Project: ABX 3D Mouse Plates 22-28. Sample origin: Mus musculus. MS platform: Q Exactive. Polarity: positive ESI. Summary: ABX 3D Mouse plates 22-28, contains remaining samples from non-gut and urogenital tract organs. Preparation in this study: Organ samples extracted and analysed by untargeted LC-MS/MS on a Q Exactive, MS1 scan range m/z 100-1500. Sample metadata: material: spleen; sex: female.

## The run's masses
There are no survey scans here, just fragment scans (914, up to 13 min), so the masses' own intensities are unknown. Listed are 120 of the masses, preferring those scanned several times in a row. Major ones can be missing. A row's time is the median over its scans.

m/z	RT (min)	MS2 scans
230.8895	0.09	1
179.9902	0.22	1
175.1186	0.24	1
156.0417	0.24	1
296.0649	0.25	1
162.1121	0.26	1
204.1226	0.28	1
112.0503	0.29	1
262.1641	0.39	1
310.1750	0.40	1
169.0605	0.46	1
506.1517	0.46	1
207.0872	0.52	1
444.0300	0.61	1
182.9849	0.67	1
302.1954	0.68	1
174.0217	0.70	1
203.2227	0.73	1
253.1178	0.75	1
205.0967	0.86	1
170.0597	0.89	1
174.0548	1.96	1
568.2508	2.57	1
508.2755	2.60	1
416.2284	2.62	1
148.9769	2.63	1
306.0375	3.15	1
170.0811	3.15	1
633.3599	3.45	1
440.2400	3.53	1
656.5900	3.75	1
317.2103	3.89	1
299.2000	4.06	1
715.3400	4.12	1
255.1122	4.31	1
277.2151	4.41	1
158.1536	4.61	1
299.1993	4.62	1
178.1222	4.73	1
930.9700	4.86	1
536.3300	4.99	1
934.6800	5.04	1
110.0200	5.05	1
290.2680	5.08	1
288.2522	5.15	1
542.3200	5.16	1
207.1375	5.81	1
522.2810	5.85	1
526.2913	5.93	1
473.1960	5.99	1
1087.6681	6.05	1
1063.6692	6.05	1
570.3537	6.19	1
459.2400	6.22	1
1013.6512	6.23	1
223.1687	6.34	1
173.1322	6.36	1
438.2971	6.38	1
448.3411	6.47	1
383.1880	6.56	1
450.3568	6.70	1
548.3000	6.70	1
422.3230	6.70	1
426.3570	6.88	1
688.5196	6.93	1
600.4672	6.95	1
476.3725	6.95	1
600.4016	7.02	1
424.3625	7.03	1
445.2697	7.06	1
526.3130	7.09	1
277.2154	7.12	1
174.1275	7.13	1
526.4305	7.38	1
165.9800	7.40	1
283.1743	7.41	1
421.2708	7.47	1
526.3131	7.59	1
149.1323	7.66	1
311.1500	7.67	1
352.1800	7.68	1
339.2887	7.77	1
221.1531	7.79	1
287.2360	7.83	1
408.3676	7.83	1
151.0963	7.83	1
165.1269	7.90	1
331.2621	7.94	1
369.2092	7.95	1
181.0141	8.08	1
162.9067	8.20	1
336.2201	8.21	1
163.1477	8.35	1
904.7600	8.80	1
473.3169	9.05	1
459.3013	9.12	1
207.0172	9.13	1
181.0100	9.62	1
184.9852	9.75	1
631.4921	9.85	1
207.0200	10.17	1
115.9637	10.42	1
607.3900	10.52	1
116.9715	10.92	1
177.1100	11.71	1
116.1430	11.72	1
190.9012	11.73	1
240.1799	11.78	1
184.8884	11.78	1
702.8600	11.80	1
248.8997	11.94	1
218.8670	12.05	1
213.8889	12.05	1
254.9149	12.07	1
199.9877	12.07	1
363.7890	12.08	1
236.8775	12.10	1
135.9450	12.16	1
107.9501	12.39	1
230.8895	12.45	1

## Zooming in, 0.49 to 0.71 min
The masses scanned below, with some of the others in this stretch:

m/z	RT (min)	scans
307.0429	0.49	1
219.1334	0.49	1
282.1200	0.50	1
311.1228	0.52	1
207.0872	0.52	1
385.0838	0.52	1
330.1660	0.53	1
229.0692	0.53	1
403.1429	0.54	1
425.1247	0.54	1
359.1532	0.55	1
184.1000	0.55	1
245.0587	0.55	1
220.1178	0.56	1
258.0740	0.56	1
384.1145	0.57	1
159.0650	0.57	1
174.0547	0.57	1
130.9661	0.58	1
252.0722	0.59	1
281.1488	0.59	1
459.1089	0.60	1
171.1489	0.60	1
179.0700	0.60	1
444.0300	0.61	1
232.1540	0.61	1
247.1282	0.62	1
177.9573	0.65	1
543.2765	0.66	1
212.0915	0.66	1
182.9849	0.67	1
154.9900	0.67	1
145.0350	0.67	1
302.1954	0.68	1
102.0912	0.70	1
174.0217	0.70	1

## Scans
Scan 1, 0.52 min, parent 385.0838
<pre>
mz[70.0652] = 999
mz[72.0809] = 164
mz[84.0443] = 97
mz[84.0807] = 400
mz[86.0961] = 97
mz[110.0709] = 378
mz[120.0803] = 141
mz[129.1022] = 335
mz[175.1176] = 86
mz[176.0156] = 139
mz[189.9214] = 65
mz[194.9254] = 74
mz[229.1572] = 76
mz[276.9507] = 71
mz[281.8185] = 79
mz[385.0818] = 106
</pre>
Low-mass fragments fit 129.1022 C6H13N2O+, 120.0803 C8H10N+, 110.0709 C5H8N3+, 86.0961 C5H12N+, 84.0807 C5H10N+, 84.0443 C4H6NO+, 72.0809 C4H10N+, 70.0652 C4H8N+. Often a marker: 110.0709 (histidine immonium), 84.0807 (lysine or pipecolate immonium), 70.0652 (proline immonium); isomers are possible. Ranked ion formulas (unconfirmed): C11H21N4O7S2+ 0.13.

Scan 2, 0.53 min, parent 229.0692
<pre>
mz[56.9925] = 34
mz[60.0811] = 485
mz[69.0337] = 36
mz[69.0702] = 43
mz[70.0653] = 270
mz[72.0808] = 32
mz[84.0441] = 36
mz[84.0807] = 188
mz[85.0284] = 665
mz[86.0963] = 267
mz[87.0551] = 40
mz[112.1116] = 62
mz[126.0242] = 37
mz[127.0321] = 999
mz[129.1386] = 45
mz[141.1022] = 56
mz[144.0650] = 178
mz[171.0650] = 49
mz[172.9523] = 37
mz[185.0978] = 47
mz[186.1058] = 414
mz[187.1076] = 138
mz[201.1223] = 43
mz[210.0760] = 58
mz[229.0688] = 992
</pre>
Composition C9H10N4NaO2+; not identified further. This ion alone may not settle the call.

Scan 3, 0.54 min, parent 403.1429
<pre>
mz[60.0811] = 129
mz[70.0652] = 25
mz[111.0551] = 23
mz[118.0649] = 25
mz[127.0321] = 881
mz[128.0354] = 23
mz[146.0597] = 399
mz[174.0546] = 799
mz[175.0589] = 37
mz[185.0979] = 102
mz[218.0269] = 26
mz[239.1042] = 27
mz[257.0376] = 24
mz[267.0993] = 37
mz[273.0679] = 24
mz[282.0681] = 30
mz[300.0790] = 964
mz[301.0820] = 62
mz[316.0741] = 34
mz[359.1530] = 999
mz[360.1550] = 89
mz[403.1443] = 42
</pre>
Mass differences fit CO2 to 359.1530. Low-mass fragments fit 60.0811 C3H10N+. Ranked ion formulas (unconfirmed): C19H23N4O4S+ 0.43.

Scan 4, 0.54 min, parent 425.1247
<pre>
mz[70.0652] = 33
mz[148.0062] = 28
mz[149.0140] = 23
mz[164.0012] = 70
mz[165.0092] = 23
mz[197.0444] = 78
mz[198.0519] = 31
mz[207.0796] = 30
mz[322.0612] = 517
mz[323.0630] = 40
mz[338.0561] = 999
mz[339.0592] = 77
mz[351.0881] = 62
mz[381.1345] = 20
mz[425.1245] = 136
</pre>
Ranked ion formulas (unconfirmed): C19H22N4NaO4S+ 0.19.

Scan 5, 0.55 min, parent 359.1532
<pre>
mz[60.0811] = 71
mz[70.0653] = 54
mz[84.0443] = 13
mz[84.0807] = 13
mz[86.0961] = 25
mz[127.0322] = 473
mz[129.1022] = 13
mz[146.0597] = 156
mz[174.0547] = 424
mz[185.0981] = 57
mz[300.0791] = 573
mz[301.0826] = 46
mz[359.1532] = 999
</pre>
Mass differences fit C3H9N to 300.0791. Low-mass fragments fit 70.0653 C4H8N+, 60.0811 C3H10N+. Ranked ion formulas (unconfirmed): C18H23N4O2S+ 0.26.

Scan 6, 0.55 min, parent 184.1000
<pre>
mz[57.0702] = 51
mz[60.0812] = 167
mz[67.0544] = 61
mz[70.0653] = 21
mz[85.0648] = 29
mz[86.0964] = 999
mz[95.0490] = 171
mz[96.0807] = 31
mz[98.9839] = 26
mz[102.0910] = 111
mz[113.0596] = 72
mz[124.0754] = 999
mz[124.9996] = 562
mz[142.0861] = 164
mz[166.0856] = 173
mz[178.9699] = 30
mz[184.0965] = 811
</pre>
Low-mass fragments fit 60.0812 C3H10N+.

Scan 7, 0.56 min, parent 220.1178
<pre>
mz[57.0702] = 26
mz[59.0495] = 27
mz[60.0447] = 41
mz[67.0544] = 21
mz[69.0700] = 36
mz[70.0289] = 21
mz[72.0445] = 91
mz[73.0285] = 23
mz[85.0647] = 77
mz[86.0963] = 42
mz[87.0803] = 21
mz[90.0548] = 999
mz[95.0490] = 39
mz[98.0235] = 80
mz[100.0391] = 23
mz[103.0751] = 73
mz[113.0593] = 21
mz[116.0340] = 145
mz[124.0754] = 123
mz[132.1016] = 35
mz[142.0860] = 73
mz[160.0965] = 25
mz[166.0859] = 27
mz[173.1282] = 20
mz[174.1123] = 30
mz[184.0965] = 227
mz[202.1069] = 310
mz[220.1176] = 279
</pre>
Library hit: pantothenic acid; C9H17NO5; [M+H]+; CC(C)(CO)C(O)C(=O)NCCC(=O)O. Stereochemistry is not determined.
Annotated peaks:
  220.1176 precursor
  202.1069 C9H16NO4+ loss of H2O
  184.0965 C9H14NO3+ loss of 2 H2O
  174.1123 C8H16NO3+ loss of CH2O2
  166.0859 C9H12NO2+ loss of 3 H2O
  160.0965 C7H14NO3+ from *CNC(=O)C(O)C(C)(C)CO
  142.0860 C7H12NO2+ loss of C2H6O3
  124.0754 C7H10NO+
  116.0340 C4H6NO3+ from *C(=O)NCCC(=O)O
  113.0593 C6H9O2+ loss of C3H9NO3
  103.0751 C5H11O2+ from *C(O)C(C)(C)CO
  100.0391 C4H6NO2+ loss of C5H12O3
  98.0235 C4H4NO2+
  95.0490 C6H7O+
  90.0548 C3H8NO2+ loss of C6H10O3
  87.0803 C5H11O+ loss of C4H7NO4
  86.0963 C5H12N+ loss of C4H6O5
  85.0647 C5H9O+ loss of C4H9NO4
  73.0285 C3H5O2+ loss of C6H13NO3
  72.0445 C3H6NO+ loss of C6H12O4
  70.0289 C3H4NO+ loss of C6H14O4
  69.0700 C5H9+ loss of C4H9NO5
  67.0544 C5H7+ loss of C4H11NO5
  59.0495 C3H7O+ loss of C6H11NO4
  57.0702 C4H9+ loss of C5H9NO5

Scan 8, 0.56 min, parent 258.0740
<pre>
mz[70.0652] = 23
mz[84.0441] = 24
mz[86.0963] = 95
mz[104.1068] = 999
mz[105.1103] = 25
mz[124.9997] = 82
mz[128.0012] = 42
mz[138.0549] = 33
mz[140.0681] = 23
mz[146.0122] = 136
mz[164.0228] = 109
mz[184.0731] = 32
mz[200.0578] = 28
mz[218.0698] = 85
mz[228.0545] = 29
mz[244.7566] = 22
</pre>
Comes out with scan 7, and the two masses fit one molecule, C9H17NO5, as [M+H]+ there and [M+K]+ here. From this scan alone: Low-mass fragments fit 104.1068 C5H14NO+, 86.0963 C5H12N+. Often a marker: 104.1068 (choline); isomers are possible.

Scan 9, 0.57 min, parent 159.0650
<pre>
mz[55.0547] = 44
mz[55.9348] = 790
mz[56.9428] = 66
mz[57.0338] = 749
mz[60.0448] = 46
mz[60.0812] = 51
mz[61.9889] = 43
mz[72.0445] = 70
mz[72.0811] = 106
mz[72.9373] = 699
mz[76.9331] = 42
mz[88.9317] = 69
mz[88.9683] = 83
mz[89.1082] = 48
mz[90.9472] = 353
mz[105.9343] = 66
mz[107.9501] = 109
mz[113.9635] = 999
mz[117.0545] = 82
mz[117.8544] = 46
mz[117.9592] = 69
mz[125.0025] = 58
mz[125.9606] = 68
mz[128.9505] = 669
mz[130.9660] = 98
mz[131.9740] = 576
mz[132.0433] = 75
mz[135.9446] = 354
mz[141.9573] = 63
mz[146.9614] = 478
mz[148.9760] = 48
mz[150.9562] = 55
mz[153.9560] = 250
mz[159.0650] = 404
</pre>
Ion formula probably C7H11O4+. This scan alone may not settle the call. Some main peaks are unassigned, so the spectrum may be mixed.

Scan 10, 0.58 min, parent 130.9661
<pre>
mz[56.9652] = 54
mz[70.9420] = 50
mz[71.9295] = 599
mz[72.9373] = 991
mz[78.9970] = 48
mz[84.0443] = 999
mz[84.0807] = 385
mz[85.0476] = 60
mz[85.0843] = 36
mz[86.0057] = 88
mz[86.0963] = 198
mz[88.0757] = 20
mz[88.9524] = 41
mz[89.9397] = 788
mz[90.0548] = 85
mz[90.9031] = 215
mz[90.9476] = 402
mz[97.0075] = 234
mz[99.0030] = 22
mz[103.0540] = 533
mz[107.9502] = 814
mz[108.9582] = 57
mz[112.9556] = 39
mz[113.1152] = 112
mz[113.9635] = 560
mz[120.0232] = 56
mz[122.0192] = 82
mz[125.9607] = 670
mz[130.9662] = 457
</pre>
Probably not a sample metabolite as such: iron adduct ion, FeC2H5NO2+. Confidence 0.97.

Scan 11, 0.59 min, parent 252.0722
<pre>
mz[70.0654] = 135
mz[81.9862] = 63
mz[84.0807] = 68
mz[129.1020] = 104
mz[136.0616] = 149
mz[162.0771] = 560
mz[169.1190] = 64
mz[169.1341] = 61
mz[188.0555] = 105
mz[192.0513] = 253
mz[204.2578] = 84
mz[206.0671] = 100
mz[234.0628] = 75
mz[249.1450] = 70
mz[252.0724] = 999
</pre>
[M+H]+ of C9H9N5O4; best candidate, uncertain: 2-(9H-purin-6-ylamino)butanedioic acid, O=C(O)CC(Nc1ncnc2[nH]cnc12)C(=O)O. Confidence 0.66. Class: Carboxylic acids and derivatives.
Annotated peaks:
  252.0724 precursor
  206.0671 C8H8N5O2+ loss of CH2O2
  192.0513 C7H6N5O2+ loss of C2H4O2
  188.0555 C8H6N5O+ loss of CH2O2 + H2O
  162.0771 C7H8N5+ loss of C2H2O4
  136.0616 C5H6N5+ loss of C4H4O4
Chance of each structure for C9H9N5O4 [M+H]+:
  2-(9H-purin-6-ylamino)butanedioic acid, O=C(O)CC(Nc1ncnc2[nH]cnc12)C(=O)O 0.66
  something else 0.34

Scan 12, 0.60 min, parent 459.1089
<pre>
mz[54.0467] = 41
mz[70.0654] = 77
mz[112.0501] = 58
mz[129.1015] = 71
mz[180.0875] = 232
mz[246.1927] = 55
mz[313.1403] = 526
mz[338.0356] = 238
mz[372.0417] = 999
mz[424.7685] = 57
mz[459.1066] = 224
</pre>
Low-mass fragments fit 112.0501 C4H6N3O+, 70.0654 C4H8N+.

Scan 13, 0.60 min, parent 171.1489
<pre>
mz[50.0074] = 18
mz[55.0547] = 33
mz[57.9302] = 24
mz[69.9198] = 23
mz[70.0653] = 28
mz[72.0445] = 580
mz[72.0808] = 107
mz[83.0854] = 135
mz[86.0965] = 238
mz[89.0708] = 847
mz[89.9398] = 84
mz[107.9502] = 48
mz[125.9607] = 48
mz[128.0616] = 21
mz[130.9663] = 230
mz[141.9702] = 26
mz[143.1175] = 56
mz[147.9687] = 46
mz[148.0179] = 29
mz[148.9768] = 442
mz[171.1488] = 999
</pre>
[M+H]+ of C9H18N2O; best candidate, uncertain: 3-Cyclohexyl-1,1-dimethylurea, CN(C)C(=O)NC1CCCCC1. Confidence 0.58.
Annotated peaks:
  171.1488 precursor
  143.1175 C7H15N2O+ loss of C2H4
  89.0708 C3H9N2O+ loss of C6H10
  86.0965 C5H12N+ loss of C4H7NO
  83.0854 C6H11+ loss of C3H8N2O
  72.0808 C4H10N+ loss of C5H9NO
  72.0445 C3H6NO+ loss of C6H13N
Chance of each structure for C9H18N2O [M+H]+:
  3-Cyclohexyl-1,1-dimethylurea, CN(C)C(=O)NC1CCCCC1 0.58
  something else 0.42

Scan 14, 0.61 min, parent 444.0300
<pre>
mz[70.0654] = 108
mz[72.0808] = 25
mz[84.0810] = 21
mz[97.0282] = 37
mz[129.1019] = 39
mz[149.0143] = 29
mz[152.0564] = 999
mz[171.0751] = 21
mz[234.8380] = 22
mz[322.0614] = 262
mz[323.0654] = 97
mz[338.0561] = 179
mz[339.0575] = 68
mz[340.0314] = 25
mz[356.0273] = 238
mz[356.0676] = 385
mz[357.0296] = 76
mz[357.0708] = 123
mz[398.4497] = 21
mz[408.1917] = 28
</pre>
Tentatively Guanosine diphosphate, Nc1nc(=O)c2ncn(C3OC(COP(=O)(O)OP(=O)(O)O)C(O)C3O)c2[nH]1 or a related isomer (C10H15N5O11P2, [M+H]+). Confidence 0.62. Class: Purine nucleotides.
Annotated peaks:
  356.0273 C8H14N4O8P2+•
  152.0564 C5H6N5O+
  70.0654 C4H8N+
Chance of each structure for C10H15N5O11P2 [M+H]+:
  Guanosine diphosphate, Nc1nc(=O)c2ncn(C3OC(COP(=O)(O)OP(=O)(O)O)C(O)C3O)c2[nH]1 0.47
  N=C1c2ncn(C3OC(COP(=O)(O)OP(=O)(O)O)C(O)C3O)c2NC2ON12 0.03
  something else 0.50

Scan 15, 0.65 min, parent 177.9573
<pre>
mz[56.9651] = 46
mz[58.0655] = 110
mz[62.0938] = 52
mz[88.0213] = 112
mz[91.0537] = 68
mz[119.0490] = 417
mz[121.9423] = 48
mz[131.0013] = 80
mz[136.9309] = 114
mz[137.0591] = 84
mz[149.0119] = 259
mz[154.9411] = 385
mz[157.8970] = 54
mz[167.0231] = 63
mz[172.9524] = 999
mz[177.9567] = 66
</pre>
Likely inorganic or metal-containing ion. Confidence 0.80.

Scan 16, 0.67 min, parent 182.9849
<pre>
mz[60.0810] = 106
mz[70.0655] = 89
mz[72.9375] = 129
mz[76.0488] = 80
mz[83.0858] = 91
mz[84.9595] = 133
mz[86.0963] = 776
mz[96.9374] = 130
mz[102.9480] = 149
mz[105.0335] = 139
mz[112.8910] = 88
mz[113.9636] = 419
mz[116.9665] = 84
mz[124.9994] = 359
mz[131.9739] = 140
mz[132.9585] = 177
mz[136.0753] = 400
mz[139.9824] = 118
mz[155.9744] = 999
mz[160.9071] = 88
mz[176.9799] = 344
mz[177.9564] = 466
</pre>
Likely inorganic or metal-containing ion. Confidence 0.80.

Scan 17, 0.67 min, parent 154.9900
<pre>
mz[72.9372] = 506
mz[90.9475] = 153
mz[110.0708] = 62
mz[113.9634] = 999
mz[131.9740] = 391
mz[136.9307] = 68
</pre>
Likely inorganic or metal-containing ion. Confidence 0.80.

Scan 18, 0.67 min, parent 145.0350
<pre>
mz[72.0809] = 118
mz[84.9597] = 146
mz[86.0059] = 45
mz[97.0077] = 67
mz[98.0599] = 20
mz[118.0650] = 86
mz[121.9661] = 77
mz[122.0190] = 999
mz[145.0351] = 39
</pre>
No annotation.

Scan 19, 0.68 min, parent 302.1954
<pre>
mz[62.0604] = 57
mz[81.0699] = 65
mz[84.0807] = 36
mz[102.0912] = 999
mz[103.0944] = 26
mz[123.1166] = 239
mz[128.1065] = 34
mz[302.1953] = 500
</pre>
[M+H]+ of C15H27NO5; best candidate, uncertain: CC1(C)CC(OC(=O)CCC(=O)O)CC(C)(C)N1CCO. Confidence 0.66.
Annotated peaks:
  302.1953 precursor
  123.1166 C9H15+ loss of C6H13NO5
  102.0912 C5H12NO+
  81.0699 C6H9+
  62.0604 C2H8NO+
Chance of each structure for C15H27NO5 [M+H]+:
  CC1(C)CC(OC(=O)CCC(=O)O)CC(C)(C)N1CCO 0.66
  CC1(C)CC(O)CC(C)(C)N1CCOC(=O)CCC(=O)O 0.05
  CCON1C(C)(C)CC(OC(=O)CCC(=O)O)CC1(C)C 0.04
  CC(O)N1C(C)(C)CC(OC(=O)CCC(=O)O)CC1(C)C 0.03
  something else 0.22

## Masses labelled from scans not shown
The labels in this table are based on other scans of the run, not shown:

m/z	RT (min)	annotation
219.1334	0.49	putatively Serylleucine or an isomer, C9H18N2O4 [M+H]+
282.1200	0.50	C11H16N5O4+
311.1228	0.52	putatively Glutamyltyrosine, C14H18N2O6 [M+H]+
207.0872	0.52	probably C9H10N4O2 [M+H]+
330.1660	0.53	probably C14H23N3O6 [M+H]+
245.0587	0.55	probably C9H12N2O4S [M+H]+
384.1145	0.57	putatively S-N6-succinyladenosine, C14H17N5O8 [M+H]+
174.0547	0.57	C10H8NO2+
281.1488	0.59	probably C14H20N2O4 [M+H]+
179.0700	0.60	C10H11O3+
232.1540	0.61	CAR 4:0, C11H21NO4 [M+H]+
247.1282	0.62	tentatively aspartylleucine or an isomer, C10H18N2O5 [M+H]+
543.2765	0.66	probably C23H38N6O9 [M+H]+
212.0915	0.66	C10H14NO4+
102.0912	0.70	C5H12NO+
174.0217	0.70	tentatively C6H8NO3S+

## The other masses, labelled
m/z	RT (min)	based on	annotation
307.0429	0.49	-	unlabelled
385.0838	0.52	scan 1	unlabelled
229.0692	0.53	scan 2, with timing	probably [M+Na]+ of the molecule that gives 207.0872 (C9H10N4O2)
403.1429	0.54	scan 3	unlabelled
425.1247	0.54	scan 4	unlabelled
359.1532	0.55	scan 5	unlabelled
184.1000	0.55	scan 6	unlabelled
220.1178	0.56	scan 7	putatively pantothenic acid, C9H17NO5 [M+H]+
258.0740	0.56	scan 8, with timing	probably [M+K]+ of the molecule that gives 220.1178 (putatively pantothenic acid)
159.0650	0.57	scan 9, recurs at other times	tentatively C7H11O4+ (the spectrum may be mixed) (perhaps background, or a peak's tail)
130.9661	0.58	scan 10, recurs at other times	probably an iron adduct ion (perhaps background, or a peak's tail)
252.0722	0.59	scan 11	tentatively 2-(9H-purin-6-ylamino)butanedioic acid, C9H9N5O4 [M+H]+
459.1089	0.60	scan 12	unlabelled
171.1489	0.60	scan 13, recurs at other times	tentatively 3-Cyclohexyl-1,1-dimethylurea, C9H18N2O [M+H]+ (perhaps background, or a peak's tail)
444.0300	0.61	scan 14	tentatively Guanosine diphosphate or an isomer, C10H15N5O11P2 [M+H]+
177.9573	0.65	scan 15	probably an inorganic or metal-containing ion
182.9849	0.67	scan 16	probably an inorganic or metal-containing ion
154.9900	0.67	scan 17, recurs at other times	probably an inorganic or metal-containing ion (perhaps background, or a peak's tail)
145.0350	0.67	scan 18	unlabelled
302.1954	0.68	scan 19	tentatively CC1(C)CC(OC(=O)CCC(=O)O)CC(C)(C)N1CCO, C15H27NO5 [M+H]+, usually a lab contaminant

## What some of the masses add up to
- At 0.52 min, 2 masses probably come from one molecule, C9H10N4O2: 207.0872 [M+H]+ and 229.0692 [M+Na]+.
- At 0.56 min, 2 masses probably come from one molecule, putatively pantothenic acid (C9H17NO5): 220.1178 [M+H]+ and 258.0740 [M+K]+.